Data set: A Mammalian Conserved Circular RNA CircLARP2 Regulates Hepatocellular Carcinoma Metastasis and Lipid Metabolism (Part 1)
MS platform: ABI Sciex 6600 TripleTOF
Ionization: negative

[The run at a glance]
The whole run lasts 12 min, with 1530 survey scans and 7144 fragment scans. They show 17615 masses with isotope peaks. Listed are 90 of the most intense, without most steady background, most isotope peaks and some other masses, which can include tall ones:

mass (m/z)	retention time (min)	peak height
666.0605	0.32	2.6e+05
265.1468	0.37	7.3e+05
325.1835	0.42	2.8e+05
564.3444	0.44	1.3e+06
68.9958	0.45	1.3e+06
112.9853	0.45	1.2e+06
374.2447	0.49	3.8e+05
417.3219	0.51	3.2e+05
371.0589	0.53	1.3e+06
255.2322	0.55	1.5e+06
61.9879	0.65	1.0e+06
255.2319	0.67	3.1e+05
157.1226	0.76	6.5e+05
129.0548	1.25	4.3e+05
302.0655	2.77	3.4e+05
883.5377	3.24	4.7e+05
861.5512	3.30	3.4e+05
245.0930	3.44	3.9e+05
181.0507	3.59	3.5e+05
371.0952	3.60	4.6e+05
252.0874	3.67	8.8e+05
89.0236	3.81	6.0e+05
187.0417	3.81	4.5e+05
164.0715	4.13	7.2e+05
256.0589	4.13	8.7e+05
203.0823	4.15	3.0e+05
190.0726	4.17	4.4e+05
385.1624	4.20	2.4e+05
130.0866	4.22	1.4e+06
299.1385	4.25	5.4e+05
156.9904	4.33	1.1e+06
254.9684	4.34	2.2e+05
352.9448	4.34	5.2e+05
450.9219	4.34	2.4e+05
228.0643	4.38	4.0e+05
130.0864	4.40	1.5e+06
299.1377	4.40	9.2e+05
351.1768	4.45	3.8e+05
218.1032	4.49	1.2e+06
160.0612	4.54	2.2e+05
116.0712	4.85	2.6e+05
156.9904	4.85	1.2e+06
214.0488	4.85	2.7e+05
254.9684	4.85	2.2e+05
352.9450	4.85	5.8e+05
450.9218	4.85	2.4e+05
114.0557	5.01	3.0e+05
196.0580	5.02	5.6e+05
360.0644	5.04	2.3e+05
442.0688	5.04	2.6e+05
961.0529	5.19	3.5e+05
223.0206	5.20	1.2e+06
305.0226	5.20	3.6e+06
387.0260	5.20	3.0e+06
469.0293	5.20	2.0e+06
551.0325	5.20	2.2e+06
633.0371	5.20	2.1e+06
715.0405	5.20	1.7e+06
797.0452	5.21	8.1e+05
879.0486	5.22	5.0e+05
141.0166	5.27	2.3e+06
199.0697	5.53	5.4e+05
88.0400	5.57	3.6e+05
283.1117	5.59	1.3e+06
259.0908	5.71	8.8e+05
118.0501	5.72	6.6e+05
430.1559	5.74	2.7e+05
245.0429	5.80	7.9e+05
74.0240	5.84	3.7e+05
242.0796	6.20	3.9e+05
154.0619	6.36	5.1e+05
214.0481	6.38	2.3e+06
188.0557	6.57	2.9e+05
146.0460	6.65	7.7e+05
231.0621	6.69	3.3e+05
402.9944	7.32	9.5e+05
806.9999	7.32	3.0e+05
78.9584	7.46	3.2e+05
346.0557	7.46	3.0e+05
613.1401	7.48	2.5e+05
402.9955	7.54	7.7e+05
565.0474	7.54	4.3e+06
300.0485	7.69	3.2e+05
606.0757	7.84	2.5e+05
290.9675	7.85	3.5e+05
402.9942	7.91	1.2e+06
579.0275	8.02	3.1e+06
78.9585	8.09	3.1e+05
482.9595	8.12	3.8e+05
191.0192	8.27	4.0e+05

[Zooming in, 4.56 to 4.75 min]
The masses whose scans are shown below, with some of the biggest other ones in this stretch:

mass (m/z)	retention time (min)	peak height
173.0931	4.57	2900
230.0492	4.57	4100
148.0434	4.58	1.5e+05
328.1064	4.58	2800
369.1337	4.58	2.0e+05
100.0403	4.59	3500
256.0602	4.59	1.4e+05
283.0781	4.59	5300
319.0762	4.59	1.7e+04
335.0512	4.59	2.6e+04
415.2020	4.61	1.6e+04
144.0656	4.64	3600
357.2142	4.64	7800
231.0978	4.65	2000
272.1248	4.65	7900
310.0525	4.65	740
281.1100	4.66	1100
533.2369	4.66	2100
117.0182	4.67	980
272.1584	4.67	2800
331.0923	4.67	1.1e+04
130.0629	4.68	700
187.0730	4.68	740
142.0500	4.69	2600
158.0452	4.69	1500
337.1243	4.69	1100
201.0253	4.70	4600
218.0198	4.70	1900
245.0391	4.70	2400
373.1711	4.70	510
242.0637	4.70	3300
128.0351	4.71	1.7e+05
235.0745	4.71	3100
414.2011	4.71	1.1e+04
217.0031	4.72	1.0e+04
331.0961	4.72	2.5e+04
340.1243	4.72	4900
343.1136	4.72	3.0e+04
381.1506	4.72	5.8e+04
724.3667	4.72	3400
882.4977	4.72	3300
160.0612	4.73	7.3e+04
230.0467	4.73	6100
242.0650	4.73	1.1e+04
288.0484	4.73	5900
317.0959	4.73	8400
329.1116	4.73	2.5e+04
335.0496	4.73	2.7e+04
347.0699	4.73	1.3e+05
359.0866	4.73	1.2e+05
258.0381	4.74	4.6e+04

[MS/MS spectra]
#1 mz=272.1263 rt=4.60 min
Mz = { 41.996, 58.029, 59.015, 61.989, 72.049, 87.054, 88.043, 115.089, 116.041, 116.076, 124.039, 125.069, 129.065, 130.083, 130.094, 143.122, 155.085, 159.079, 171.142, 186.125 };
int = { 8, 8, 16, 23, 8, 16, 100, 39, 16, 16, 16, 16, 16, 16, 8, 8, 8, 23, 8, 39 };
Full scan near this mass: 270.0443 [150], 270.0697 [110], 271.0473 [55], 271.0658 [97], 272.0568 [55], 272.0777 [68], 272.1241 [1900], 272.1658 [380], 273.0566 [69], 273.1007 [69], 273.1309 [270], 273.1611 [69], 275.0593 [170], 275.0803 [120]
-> Composition C11H18N3O5-; not identified further. A better scan would help confirm this.

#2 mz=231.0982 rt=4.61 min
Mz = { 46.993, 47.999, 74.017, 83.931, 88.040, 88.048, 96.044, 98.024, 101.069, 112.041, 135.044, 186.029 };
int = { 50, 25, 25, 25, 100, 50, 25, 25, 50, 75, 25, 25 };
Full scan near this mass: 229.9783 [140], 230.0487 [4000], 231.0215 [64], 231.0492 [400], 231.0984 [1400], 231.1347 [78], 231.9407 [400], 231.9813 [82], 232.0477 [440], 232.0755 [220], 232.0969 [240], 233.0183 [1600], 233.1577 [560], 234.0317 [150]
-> Small ions: 112.041 C5H6NO2-, 88.040 C3H6NO2-.

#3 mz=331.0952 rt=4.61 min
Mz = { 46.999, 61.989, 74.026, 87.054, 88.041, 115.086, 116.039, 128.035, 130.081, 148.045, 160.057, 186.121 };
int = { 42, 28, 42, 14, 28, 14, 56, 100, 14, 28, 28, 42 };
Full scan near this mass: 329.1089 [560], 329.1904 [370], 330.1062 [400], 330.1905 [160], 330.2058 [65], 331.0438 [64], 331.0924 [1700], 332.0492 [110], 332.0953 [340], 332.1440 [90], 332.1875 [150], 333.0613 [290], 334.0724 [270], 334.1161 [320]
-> Small ions: 88.041 C3H6NO2-, 74.026 C2H4NO2-.

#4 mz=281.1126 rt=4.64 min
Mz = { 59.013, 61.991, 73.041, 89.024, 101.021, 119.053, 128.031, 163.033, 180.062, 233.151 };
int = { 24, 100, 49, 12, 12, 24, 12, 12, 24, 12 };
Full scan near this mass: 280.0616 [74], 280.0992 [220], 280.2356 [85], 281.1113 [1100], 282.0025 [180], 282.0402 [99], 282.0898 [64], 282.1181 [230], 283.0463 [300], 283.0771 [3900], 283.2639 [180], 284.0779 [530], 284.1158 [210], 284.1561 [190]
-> Small ions: 89.024 C3H5O3-, 73.041 C2H5N2O-, 59.013 C2H3O2-.

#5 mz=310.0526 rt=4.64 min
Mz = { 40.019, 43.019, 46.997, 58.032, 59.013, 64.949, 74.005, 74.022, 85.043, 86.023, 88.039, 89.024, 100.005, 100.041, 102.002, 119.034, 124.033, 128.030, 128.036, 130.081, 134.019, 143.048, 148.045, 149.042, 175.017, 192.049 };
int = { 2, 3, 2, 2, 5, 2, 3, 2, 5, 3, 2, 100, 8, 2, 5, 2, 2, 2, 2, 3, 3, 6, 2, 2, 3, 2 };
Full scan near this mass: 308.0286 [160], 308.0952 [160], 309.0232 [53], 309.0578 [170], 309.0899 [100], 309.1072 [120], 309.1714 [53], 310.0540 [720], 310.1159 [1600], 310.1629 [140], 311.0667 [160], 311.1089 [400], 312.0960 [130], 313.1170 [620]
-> Small ions: 100.005 C3H2NO3-, 89.024 C3H5O3-. The spectrum may be mixed.

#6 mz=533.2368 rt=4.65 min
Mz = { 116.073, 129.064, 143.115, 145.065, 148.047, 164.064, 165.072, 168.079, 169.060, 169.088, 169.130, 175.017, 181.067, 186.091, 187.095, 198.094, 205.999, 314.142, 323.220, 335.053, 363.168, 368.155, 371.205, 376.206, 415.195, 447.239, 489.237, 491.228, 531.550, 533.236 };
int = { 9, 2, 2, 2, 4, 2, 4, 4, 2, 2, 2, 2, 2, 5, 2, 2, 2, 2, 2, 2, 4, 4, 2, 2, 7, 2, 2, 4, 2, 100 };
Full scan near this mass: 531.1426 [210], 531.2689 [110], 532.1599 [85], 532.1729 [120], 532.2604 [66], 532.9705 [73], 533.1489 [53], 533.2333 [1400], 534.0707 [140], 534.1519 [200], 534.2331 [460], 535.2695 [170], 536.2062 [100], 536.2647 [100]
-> Losses from the precursor: C2H2O to 491.228. Small ions: 116.073 C5H10NO2-.

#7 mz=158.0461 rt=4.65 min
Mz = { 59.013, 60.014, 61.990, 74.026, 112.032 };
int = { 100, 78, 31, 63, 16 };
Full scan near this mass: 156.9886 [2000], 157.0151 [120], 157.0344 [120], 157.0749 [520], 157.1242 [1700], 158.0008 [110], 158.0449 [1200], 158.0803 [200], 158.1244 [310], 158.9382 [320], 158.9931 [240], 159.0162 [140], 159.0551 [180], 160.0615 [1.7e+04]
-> Best ion formula, uncertain: C6H8NO4-. This ion alone may not settle the call. (p = 0.83).
Peak assignments: 59.013 C2H3O2-; 74.026 C2H4NO2-

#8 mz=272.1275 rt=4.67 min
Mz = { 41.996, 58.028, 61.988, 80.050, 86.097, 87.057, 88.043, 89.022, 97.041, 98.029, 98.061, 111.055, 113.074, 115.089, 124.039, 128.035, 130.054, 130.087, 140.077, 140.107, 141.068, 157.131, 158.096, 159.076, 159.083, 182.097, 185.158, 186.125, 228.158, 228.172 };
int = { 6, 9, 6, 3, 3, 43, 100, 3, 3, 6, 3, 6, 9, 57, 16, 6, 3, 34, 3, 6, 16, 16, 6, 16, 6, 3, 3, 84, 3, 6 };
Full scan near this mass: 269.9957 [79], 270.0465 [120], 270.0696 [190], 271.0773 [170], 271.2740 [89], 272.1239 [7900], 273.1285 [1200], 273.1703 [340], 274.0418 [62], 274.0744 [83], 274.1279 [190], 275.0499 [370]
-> Best ion formula, uncertain: C11H18N3O5-. A better scan would help confirm this.

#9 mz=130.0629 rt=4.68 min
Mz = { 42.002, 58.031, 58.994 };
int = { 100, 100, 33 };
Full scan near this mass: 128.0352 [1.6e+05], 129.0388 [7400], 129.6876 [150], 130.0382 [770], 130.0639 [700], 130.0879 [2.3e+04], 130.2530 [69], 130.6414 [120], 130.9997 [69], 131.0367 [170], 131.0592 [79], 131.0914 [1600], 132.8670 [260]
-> Composition C4H8N3O2-; not identified further. A better scan would help confirm this. Much of the strong signal is not assigned to this ion. The spectrum may be mixed.

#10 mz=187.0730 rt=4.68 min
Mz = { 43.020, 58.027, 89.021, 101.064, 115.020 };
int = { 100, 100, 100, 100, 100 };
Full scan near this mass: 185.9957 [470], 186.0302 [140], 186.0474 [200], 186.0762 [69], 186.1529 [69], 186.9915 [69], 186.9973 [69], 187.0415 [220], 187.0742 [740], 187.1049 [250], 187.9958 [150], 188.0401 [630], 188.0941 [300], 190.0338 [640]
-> Best ion formula, uncertain: C7H11N2O4-. Much of the strong signal is not assigned to this ion.

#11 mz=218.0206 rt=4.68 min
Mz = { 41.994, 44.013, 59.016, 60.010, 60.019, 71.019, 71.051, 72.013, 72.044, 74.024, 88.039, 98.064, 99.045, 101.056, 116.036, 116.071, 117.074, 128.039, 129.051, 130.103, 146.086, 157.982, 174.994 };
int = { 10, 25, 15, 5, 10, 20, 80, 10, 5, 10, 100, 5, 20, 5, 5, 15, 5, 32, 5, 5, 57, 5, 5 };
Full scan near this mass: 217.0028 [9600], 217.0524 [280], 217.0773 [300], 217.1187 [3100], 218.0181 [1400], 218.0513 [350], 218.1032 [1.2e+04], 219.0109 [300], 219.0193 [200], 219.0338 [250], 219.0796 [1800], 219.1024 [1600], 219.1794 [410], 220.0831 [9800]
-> Small ions: 74.024 C2H4NO2-. The spectrum may be mixed.

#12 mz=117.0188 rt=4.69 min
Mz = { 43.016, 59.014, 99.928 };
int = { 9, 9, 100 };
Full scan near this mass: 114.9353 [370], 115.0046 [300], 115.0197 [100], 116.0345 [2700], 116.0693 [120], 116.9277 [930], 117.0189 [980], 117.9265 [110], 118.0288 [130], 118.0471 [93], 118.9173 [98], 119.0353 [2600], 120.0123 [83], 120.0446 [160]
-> Composition C4H5O4-; not identified further. Much of the strong signal is not assigned to this ion. The spectrum may be mixed.

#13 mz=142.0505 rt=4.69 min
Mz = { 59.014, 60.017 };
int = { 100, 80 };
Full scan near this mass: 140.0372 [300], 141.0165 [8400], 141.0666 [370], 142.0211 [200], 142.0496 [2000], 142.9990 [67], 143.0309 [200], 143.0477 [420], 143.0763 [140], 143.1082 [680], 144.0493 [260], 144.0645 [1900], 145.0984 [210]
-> Ion C6H8NO3-, likely [M-H]- of C6H9NO3; structure open. (p = 0.74).
Peak assignments: 59.014 C2H3O2-

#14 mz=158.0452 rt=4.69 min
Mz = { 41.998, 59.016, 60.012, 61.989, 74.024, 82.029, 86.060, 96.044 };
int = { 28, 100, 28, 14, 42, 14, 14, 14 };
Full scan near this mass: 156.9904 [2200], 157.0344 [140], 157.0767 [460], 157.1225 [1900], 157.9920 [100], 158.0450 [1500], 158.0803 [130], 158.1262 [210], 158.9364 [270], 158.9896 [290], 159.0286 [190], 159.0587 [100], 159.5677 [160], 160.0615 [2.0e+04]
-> Best ion formula, uncertain: C6H8NO4-. This ion alone may not settle the call. Much of the strong signal is not assigned to this ion.

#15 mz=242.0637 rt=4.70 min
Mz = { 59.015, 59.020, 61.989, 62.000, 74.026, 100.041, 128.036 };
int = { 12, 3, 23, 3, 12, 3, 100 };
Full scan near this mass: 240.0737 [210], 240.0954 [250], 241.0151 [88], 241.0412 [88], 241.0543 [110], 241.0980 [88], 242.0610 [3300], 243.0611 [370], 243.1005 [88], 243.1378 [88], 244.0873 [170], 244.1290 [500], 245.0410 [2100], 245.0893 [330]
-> Small ions: 74.026 C2H4NO2-.

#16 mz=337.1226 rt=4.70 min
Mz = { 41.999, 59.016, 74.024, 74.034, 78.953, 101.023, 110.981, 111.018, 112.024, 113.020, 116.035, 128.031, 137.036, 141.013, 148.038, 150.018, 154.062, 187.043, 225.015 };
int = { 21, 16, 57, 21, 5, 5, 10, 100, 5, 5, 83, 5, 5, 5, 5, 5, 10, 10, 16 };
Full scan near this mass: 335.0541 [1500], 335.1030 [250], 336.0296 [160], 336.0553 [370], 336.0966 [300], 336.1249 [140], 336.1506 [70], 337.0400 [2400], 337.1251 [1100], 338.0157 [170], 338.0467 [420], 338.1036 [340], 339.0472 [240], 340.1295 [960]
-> Small ions: 116.035 C4H6NO3-, 74.024 C2H4NO2-. The spectrum may be mixed.

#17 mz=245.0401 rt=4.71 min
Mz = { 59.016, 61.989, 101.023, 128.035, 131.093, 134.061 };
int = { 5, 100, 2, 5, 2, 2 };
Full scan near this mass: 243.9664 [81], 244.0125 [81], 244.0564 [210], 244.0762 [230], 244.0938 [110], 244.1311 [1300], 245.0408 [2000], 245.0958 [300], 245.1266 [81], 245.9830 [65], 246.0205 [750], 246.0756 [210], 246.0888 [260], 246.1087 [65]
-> Tentative formulas, best first: C8H9N2O7-, score 0.34.

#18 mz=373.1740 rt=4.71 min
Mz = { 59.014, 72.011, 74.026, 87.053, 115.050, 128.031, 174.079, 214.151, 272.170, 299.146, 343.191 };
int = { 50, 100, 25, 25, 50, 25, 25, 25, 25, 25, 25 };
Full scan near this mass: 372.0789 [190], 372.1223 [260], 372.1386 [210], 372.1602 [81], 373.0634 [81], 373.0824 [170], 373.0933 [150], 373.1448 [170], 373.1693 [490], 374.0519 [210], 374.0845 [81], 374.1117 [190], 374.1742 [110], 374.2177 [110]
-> Small ions: 74.026 C2H4NO2-, 59.014 C2H3O2-.

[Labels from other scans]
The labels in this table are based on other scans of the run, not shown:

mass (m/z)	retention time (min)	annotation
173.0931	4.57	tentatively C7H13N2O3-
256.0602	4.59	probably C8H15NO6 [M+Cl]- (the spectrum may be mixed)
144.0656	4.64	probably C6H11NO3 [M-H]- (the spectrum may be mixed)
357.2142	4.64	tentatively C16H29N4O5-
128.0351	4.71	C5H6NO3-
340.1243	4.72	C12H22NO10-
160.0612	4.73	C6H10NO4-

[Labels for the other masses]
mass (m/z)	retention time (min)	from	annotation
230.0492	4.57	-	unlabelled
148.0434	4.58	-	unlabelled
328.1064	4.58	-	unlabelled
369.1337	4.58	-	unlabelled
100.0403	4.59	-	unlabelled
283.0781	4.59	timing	probably [M+NO3]- of the molecule that gives 256.0602 (C8H15NO6)
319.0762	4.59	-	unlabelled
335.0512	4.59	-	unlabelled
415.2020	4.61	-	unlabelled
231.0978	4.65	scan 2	unlabelled
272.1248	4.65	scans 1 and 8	probably C11H18N3O5-
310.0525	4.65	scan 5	unlabelled
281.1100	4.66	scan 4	unlabelled
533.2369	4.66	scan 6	unlabelled
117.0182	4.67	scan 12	probably C4H5O4- (the spectrum may be mixed)
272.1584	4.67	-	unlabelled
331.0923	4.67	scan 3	unlabelled
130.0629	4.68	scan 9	probably C4H8N3O2- (the spectrum may be mixed)
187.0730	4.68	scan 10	tentatively C7H11N2O4- (the spectrum may be mixed)
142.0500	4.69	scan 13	probably C6H9NO3 [M-H]-
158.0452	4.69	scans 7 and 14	tentatively C6H8NO4-
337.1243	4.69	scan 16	unlabelled
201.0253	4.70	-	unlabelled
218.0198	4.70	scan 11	unlabelled
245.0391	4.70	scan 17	unlabelled
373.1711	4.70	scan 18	unlabelled
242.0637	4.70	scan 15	unlabelled
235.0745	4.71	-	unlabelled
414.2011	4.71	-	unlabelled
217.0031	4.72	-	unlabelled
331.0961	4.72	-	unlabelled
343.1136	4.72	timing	probably [2M+Na-2H]- of the molecule that gives 160.0612 (C6H11NO4)
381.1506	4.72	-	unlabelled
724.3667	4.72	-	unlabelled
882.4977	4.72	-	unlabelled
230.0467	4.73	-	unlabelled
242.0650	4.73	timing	probably [M-H+CH3COONa]- of the molecule that gives 160.0612 (C6H11NO4)
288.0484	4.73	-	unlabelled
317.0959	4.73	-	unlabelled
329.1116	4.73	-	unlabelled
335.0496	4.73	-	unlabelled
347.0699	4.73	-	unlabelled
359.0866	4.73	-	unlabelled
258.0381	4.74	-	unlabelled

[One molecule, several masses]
- At 4.59 min, 2 masses probably come from one molecule, C8H15NO6: 256.0602 [M+Cl]- and 283.0781 [M+NO3]-.
- At 4.73 min, 3 masses probably come from one molecule, C6H11NO4: 160.0612 [M-H]-, 242.0650 [M-H+CH3COONa]- and 343.1136 [2M+Na-2H]-.